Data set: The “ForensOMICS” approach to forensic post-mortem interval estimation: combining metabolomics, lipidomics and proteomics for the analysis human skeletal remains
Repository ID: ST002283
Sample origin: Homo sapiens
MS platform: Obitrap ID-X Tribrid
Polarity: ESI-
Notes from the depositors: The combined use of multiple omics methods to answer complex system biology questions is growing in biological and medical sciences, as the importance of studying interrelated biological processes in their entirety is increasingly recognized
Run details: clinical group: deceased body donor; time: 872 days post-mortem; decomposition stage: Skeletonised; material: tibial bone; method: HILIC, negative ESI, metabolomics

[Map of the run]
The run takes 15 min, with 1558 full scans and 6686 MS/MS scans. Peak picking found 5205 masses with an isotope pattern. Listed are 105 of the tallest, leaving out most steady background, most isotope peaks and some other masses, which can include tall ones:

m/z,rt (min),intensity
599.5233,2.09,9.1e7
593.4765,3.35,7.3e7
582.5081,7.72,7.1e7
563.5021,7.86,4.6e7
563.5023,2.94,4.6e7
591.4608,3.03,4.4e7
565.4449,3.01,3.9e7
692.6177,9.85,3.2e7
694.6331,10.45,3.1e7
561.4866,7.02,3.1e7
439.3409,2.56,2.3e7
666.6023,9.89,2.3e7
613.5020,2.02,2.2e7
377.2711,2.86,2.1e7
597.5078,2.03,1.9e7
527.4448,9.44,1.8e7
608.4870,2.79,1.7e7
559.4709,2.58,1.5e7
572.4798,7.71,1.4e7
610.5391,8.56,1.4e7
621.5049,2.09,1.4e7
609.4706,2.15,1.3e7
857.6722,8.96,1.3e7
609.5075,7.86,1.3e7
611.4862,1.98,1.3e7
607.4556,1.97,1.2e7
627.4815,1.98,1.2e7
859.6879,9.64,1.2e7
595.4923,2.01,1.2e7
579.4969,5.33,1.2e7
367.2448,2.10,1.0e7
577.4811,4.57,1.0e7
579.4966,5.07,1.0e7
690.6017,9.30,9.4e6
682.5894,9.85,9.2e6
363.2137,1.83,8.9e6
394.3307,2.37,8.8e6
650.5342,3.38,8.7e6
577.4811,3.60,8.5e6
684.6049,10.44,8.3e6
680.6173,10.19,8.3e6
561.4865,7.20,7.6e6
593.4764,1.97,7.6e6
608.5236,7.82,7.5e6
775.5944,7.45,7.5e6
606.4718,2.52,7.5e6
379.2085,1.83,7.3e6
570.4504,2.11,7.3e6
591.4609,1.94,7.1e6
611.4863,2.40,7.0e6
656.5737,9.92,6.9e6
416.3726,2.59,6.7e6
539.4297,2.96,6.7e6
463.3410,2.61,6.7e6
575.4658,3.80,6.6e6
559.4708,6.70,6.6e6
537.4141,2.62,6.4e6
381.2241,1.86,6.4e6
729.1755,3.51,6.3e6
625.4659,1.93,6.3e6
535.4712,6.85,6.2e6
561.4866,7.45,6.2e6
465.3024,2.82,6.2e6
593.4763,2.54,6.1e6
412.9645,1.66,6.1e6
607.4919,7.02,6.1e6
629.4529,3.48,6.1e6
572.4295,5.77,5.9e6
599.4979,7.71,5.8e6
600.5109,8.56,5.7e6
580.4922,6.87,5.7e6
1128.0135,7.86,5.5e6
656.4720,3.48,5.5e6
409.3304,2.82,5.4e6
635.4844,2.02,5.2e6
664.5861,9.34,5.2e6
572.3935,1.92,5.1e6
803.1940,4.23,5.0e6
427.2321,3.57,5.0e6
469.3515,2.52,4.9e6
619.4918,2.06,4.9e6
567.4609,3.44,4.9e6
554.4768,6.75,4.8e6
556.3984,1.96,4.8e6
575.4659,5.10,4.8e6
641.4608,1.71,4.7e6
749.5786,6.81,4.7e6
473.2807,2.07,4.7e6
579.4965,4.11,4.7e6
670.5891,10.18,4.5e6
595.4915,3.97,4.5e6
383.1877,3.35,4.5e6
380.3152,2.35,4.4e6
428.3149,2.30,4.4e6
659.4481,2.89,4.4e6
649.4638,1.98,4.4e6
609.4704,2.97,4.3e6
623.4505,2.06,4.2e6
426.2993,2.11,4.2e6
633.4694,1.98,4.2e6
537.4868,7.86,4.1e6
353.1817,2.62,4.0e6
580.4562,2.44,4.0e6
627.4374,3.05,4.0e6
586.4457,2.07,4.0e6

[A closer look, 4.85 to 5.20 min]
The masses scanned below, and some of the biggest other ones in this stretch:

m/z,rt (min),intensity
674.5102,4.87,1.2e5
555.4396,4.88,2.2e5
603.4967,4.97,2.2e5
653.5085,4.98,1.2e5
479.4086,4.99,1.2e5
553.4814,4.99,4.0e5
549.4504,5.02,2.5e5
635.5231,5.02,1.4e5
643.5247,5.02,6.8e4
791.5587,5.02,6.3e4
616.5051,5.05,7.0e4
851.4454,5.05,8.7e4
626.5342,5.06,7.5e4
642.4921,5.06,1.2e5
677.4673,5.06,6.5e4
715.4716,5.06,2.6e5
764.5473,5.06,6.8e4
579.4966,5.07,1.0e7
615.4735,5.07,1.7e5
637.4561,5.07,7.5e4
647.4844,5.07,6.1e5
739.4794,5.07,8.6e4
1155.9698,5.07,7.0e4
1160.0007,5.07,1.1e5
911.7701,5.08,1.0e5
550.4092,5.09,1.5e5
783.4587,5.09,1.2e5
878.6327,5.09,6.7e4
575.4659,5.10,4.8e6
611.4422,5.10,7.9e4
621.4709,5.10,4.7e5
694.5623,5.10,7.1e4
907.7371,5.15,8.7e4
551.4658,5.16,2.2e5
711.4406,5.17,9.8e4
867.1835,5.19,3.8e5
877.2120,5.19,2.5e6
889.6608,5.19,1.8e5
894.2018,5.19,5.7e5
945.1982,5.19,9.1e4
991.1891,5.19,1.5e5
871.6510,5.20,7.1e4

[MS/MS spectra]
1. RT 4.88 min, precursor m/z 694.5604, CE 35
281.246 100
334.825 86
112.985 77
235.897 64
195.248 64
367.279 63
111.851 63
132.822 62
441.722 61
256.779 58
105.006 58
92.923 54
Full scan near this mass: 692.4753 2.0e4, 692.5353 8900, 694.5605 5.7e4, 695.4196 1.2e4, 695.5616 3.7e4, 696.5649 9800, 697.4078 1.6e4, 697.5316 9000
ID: Reads as inorganic or metal-containing ion. Estimated probability 0.65.

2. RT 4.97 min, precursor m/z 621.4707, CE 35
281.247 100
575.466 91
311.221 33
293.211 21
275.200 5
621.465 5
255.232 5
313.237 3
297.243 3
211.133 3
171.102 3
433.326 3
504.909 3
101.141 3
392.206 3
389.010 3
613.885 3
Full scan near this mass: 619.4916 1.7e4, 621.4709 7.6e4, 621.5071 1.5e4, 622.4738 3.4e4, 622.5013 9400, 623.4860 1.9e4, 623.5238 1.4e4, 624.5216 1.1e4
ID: Tentative composition C37H65O7-. Estimated probability 0.85.
Annotated peaks:
m/z 255.232 C16H31O2-
m/z 275.200 C18H27O2-
m/z 281.247 C18H33O2-
m/z 293.211 C18H29O3-
m/z 311.221 C18H31O4-
m/z 575.466 C36H63O5-
m/z 621.465 C37H65O7- (precursor)

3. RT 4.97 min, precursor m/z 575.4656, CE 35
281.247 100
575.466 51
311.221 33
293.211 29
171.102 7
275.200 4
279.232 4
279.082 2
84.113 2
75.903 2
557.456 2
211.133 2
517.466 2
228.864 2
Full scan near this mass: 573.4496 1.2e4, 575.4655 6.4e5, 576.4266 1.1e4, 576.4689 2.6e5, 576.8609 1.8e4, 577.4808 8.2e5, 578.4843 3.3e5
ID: Appears at about the same time as scan 2, and together they fit one molecule, C36H64O5, as [M+HCOO]- there and [M-H]- here. Without that clue: Composition C34H64NaO5-; not identified further. Another ion of the same compound would help confirm this. Estimated probability 0.96.
Annotated peaks:
m/z 171.102 C9H15O3-
m/z 575.466 C34H64NaO5- (precursor)

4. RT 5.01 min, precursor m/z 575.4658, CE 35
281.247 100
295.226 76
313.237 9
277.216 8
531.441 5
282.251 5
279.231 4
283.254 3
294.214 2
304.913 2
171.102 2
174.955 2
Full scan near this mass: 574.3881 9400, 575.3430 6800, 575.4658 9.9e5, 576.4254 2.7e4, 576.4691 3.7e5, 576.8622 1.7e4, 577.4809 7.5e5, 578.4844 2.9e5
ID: Appears at about the same time as scan 2, and together they fit one molecule, C36H64O5, as [M+HCOO]- there and [M-H]- here. The ion is then C36H63O5-.
Annotated peaks:
m/z 277.216 C18H29O2-
m/z 281.247 C18H33O2-
m/z 295.226 C18H31O3-
m/z 313.237 C18H33O4-
m/z 531.441 C34H59O4-
Chance of each structure for C36H64O5 [M-H]-:
CCCCCC=CCC=CCCCCCCCC(=O)OC(CCCCCCCC(=O)O)C(O)CC=CCCCCC (in silico), p=0.06
CCCCCC=CCC=CCCCCCCCC(=O)OC(CC=CCCCCC)C(O)CCCCCCCC(=O)O (in silico), p=0.06
something else, p=0.88

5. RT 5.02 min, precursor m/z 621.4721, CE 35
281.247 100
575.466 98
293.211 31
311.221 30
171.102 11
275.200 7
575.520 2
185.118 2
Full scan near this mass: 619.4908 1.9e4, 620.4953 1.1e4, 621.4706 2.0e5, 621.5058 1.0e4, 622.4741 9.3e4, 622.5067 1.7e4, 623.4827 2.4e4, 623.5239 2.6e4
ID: Comes out with scan 4, and the two masses fit one molecule, C36H64O5, as [M-H]- there and [M+HCOO]- here. That would make the ion C37H65O7-.
Annotated peaks:
m/z 171.102 C9H15O3-
m/z 275.200 C18H27O2-
m/z 281.247 C18H33O2-
m/z 293.211 C18H29O3-
m/z 311.221 C18H31O4-
m/z 575.466 C36H63O5-

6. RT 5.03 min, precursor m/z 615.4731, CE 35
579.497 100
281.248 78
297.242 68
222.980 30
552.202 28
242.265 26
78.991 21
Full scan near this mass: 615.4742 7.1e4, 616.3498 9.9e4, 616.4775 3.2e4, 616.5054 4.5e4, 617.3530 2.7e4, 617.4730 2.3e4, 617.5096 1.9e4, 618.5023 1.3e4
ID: Tentative composition C36H68ClO5-. Another ion of the same compound would help confirm this. Estimated probability 0.64.
Annotated peaks:
m/z 281.248 C18H33O2-
m/z 297.242 C18H33O3-
m/z 579.497 C36H67O5-

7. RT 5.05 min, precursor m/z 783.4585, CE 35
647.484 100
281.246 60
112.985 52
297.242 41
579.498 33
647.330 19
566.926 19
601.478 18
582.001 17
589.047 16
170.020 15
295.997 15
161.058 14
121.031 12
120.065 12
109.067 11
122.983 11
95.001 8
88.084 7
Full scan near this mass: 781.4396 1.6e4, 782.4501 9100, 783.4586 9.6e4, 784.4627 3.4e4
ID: Unassigned.

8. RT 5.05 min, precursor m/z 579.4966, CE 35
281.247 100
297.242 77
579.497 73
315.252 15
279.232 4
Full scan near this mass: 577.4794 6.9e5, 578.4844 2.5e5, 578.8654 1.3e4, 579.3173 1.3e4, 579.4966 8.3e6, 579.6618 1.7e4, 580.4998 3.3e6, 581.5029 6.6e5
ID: Elutes with scan 6, and together they fit one molecule, C36H68O5, as [M+Cl]- there and [M-H]- here. So this ion is probably C36H67O5-.
Annotated peaks:
m/z 279.232 C18H31O2-
m/z 281.247 C18H33O2-
m/z 297.242 C18H33O3-
m/z 315.252 C18H35O4-
m/z 579.497 C36H67O5- (precursor)

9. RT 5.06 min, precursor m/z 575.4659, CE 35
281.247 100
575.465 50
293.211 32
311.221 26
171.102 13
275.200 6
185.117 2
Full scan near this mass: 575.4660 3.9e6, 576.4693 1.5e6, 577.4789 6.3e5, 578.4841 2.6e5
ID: Comes out with scan 2, and together they fit one molecule, C36H64O5, as [M+HCOO]- there and [M-H]- here. Going by this scan only: Composition C34H64NaO5-; not identified further. Another ion of the same compound would help confirm this. Estimated probability 0.96.
Annotated peaks:
m/z 171.102 C9H15O3-
m/z 575.465 C34H64NaO5- (precursor)

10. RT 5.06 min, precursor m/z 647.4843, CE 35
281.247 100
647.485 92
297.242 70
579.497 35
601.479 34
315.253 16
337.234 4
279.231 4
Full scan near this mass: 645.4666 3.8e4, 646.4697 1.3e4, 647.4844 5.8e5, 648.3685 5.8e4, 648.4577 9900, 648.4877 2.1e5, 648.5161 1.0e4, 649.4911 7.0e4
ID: Appears at about the same time as scan 6, and together they fit one molecule, C36H68O5, as [M+Cl]- there and [M-H+HCOONa]- here. So this ion is probably C37H68NaO7-.
Annotated peaks:
m/z 315.253 C18H35O4-
m/z 601.479 C36H66NaO5-
m/z 647.485 C37H68NaO7- (precursor)

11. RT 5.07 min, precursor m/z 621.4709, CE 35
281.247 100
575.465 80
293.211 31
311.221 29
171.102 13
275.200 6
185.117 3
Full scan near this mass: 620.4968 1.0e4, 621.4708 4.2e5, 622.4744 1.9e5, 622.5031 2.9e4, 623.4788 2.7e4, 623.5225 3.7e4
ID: Appears at about the same time as scan 4, and together they fit one molecule, C36H64O5, as [M-H]- there and [M+HCOO]- here. Without that clue: Tentative composition C35H66NaO7-. Another ion of the same compound would help confirm this. Estimated probability 0.87.
Annotated peaks:
m/z 171.102 C9H15O3-
m/z 575.465 C34H64NaO5-

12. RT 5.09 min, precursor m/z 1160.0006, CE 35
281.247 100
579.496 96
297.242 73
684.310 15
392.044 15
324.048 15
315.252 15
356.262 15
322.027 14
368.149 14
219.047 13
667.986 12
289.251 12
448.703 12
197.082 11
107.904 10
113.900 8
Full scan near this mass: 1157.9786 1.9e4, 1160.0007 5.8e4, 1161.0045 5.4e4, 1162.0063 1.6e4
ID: Elutes with scan 6, and together they fit one molecule, C36H68O5, as [M+Cl]- there and [2M-H]- here. That would make the ion C72H135O10-.
Annotated peaks:
m/z 197.082 C10H13O4-
m/z 281.247 C18H33O2-
m/z 289.251 C20H33O-
m/z 297.242 C18H33O3-
m/z 315.252 C18H35O4-

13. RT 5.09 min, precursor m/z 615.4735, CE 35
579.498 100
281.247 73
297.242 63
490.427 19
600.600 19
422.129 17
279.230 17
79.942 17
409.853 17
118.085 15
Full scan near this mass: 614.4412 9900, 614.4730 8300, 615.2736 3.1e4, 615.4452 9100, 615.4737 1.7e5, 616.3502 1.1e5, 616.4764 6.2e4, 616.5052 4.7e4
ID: Tentative composition C36H68ClO5-. Another ion of the same compound would help confirm this. Estimated probability 0.71.
Annotated peaks:
m/z 279.230 C18H31O2-
m/z 281.247 C18H33O2-
m/z 297.242 C18H33O3-
m/z 579.498 C36H67O5-

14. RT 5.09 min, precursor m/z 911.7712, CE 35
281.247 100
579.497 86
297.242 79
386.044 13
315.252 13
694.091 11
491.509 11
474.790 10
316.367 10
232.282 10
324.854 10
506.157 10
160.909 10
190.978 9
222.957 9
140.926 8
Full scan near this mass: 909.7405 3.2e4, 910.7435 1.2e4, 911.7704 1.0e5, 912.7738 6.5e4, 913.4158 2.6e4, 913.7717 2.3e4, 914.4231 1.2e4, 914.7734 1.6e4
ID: Tentative composition C58H103O7-. Estimated probability 0.59.
Annotated peaks:
m/z 281.247 C18H33O2-
m/z 297.242 C18H33O3-
m/z 315.252 C18H35O4-
m/z 579.497 C36H67O5-

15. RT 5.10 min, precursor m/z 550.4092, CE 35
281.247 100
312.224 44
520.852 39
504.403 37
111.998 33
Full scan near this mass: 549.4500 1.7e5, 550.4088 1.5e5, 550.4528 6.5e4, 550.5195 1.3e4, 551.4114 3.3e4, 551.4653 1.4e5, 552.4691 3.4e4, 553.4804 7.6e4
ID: Tentative composition C32H56NO6-. Estimated probability 0.56.
Annotated peaks:
m/z 281.247 C18H33O2-
m/z 504.403 C31H54NO4-

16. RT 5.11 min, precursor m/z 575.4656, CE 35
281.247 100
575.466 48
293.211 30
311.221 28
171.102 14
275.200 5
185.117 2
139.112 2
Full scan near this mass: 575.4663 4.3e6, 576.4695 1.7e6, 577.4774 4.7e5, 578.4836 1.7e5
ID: Elutes with scan 2, and the two masses fit one molecule, C36H64O5, as [M+HCOO]- there and [M-H]- here. Going by this scan only: Composition C34H64NaO5-; not identified further. Another ion of the same compound would help confirm this. Estimated probability 0.95.
Annotated peaks:
m/z 171.102 C9H15O3-
m/z 575.466 C34H64NaO5- (precursor)

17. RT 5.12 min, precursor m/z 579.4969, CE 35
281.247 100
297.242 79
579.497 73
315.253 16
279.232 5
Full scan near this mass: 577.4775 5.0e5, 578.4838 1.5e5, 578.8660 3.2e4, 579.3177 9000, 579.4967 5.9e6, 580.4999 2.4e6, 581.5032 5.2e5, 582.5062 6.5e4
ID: Comes out with scan 6, and together they fit one molecule, C36H68O5, as [M+Cl]- there and [M-H]- here. So this ion is probably C36H67O5-.
Annotated peaks:
m/z 279.232 C18H31O2-
m/z 281.247 C18H33O2-
m/z 297.242 C18H33O3-
m/z 315.253 C18H35O4-
m/z 579.497 C36H67O5- (precursor)

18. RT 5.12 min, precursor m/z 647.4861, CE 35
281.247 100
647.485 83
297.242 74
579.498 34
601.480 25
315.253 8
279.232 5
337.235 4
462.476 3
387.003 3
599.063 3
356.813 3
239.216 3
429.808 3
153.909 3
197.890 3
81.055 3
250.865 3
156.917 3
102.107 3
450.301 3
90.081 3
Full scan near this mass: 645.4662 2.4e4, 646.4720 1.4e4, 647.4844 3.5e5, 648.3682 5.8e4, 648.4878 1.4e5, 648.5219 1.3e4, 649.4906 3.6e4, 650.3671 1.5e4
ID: Appears at about the same time as scan 6, and the two masses fit one molecule, C36H68O5, as [M+Cl]- there and [M-H+HCOONa]- here. So this ion is probably C37H68NaO7-.
Annotated peaks:
m/z 315.253 C18H35O4-
m/z 601.480 C36H66NaO5-
m/z 647.485 C37H68NaO7- (precursor)

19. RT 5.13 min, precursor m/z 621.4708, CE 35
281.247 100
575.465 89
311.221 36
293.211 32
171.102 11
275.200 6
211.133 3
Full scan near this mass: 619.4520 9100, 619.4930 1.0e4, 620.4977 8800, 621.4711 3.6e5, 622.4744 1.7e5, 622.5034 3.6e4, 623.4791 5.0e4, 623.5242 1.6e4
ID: Appears at about the same time as scan 4, and the two masses fit one molecule, C36H64O5, as [M-H]- there and [M+HCOO]- here. That would make the ion C37H65O7-.
Annotated peaks:
m/z 171.102 C9H15O3-
m/z 275.200 C18H27O2-
m/z 281.247 C18H33O2-
m/z 293.211 C18H29O3-
m/z 311.221 C18H31O4-
m/z 575.465 C36H63O5-

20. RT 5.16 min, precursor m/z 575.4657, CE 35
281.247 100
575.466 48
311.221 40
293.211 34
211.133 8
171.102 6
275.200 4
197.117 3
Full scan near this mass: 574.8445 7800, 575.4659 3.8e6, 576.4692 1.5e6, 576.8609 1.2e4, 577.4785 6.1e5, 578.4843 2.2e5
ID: Elutes with scan 2, and the two masses fit one molecule, C36H64O5, as [M+HCOO]- there and [M-H]- here. From this scan alone: Tentative composition C34H64NaO5-. Another ion of the same compound would help confirm this. Estimated probability 0.88.
Annotated peaks:
m/z 171.102 C9H15O3-
m/z 575.466 C34H64NaO5- (precursor)

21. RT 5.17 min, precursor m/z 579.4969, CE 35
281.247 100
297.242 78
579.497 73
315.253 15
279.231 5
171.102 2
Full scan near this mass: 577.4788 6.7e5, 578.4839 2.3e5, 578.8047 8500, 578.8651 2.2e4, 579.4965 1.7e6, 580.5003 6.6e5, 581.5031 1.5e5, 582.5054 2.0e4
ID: Appears at about the same time as scan 6, and the two masses fit one molecule, C36H68O5, as [M+Cl]- there and [M-H]- here. That would make the ion C36H67O5-.
Annotated peaks:
m/z 279.231 C18H31O2-
m/z 281.247 C18H33O2-
m/z 297.242 C18H33O3-
m/z 315.253 C18H35O4-
m/z 579.497 C36H67O5- (precursor)

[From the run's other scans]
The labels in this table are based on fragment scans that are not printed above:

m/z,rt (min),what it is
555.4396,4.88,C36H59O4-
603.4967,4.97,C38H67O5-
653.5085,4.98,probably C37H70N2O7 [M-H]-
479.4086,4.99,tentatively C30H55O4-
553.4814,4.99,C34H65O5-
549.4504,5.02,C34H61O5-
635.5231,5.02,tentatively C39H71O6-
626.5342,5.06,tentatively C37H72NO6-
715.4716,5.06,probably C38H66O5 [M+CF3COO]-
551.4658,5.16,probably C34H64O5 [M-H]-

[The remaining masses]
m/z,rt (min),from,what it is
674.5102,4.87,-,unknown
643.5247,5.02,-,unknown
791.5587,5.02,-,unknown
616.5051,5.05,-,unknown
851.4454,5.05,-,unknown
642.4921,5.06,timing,probably [M+NO3]- of the molecule that gives 579.4966 (C36H68O5)
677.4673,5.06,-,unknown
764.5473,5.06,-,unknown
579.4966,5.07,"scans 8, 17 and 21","C36H67O5-, which with 615.4735, 642.4921 and 1160.0007 fits [M-H]- of C36H68O5"
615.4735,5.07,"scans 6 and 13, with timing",probably [M+Cl]- of the molecule that gives 579.4966 (C36H68O5)
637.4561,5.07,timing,probably [M+Cl]- of the molecule that gives 715.4716 (C38H66O5)
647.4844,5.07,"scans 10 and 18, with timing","tentatively C37H68NaO7-, though it may just be [M+HCOO]- of the molecule that gives 715.4716 (C38H66O5)"
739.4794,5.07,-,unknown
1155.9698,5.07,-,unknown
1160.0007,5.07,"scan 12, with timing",probably [2M-H]- of the molecule that gives 579.4966 (C36H68O5)
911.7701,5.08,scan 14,tentatively C58H103O7-
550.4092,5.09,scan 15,tentatively C32H56NO6-
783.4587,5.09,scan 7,unknown
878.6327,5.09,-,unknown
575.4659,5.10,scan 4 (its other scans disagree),probably C36H64O5 [M-H]-
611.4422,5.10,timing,probably [M+Cl]- of the molecule that gives 575.4659 (C36H64O5)
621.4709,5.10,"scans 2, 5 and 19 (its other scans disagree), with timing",probably [M+HCOO]- of the molecule that gives 575.4659 (C36H64O5)
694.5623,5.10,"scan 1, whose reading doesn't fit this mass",unknown
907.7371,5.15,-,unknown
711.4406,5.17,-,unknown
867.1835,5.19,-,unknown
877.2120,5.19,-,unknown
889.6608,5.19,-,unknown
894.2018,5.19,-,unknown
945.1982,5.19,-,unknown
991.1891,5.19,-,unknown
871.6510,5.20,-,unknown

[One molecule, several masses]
- At 5.06 min, 2 masses probably come from one molecule, C38H66O5: 715.4716 [M+CF3COO]- and 637.4561 [M+Cl]-.
- At 5.07 min, 4 masses probably come from one molecule, C36H68O5: 579.4966 [M-H]-, 615.4735 [M+Cl]-, 642.4921 [M+NO3]- and 1160.0007 [2M-H]-.
- At 5.10 min, 3 masses probably come from one molecule, C36H64O5: 575.4659 [M-H]-, 621.4709 [M+HCOO]- and 611.4422 [M+Cl]-.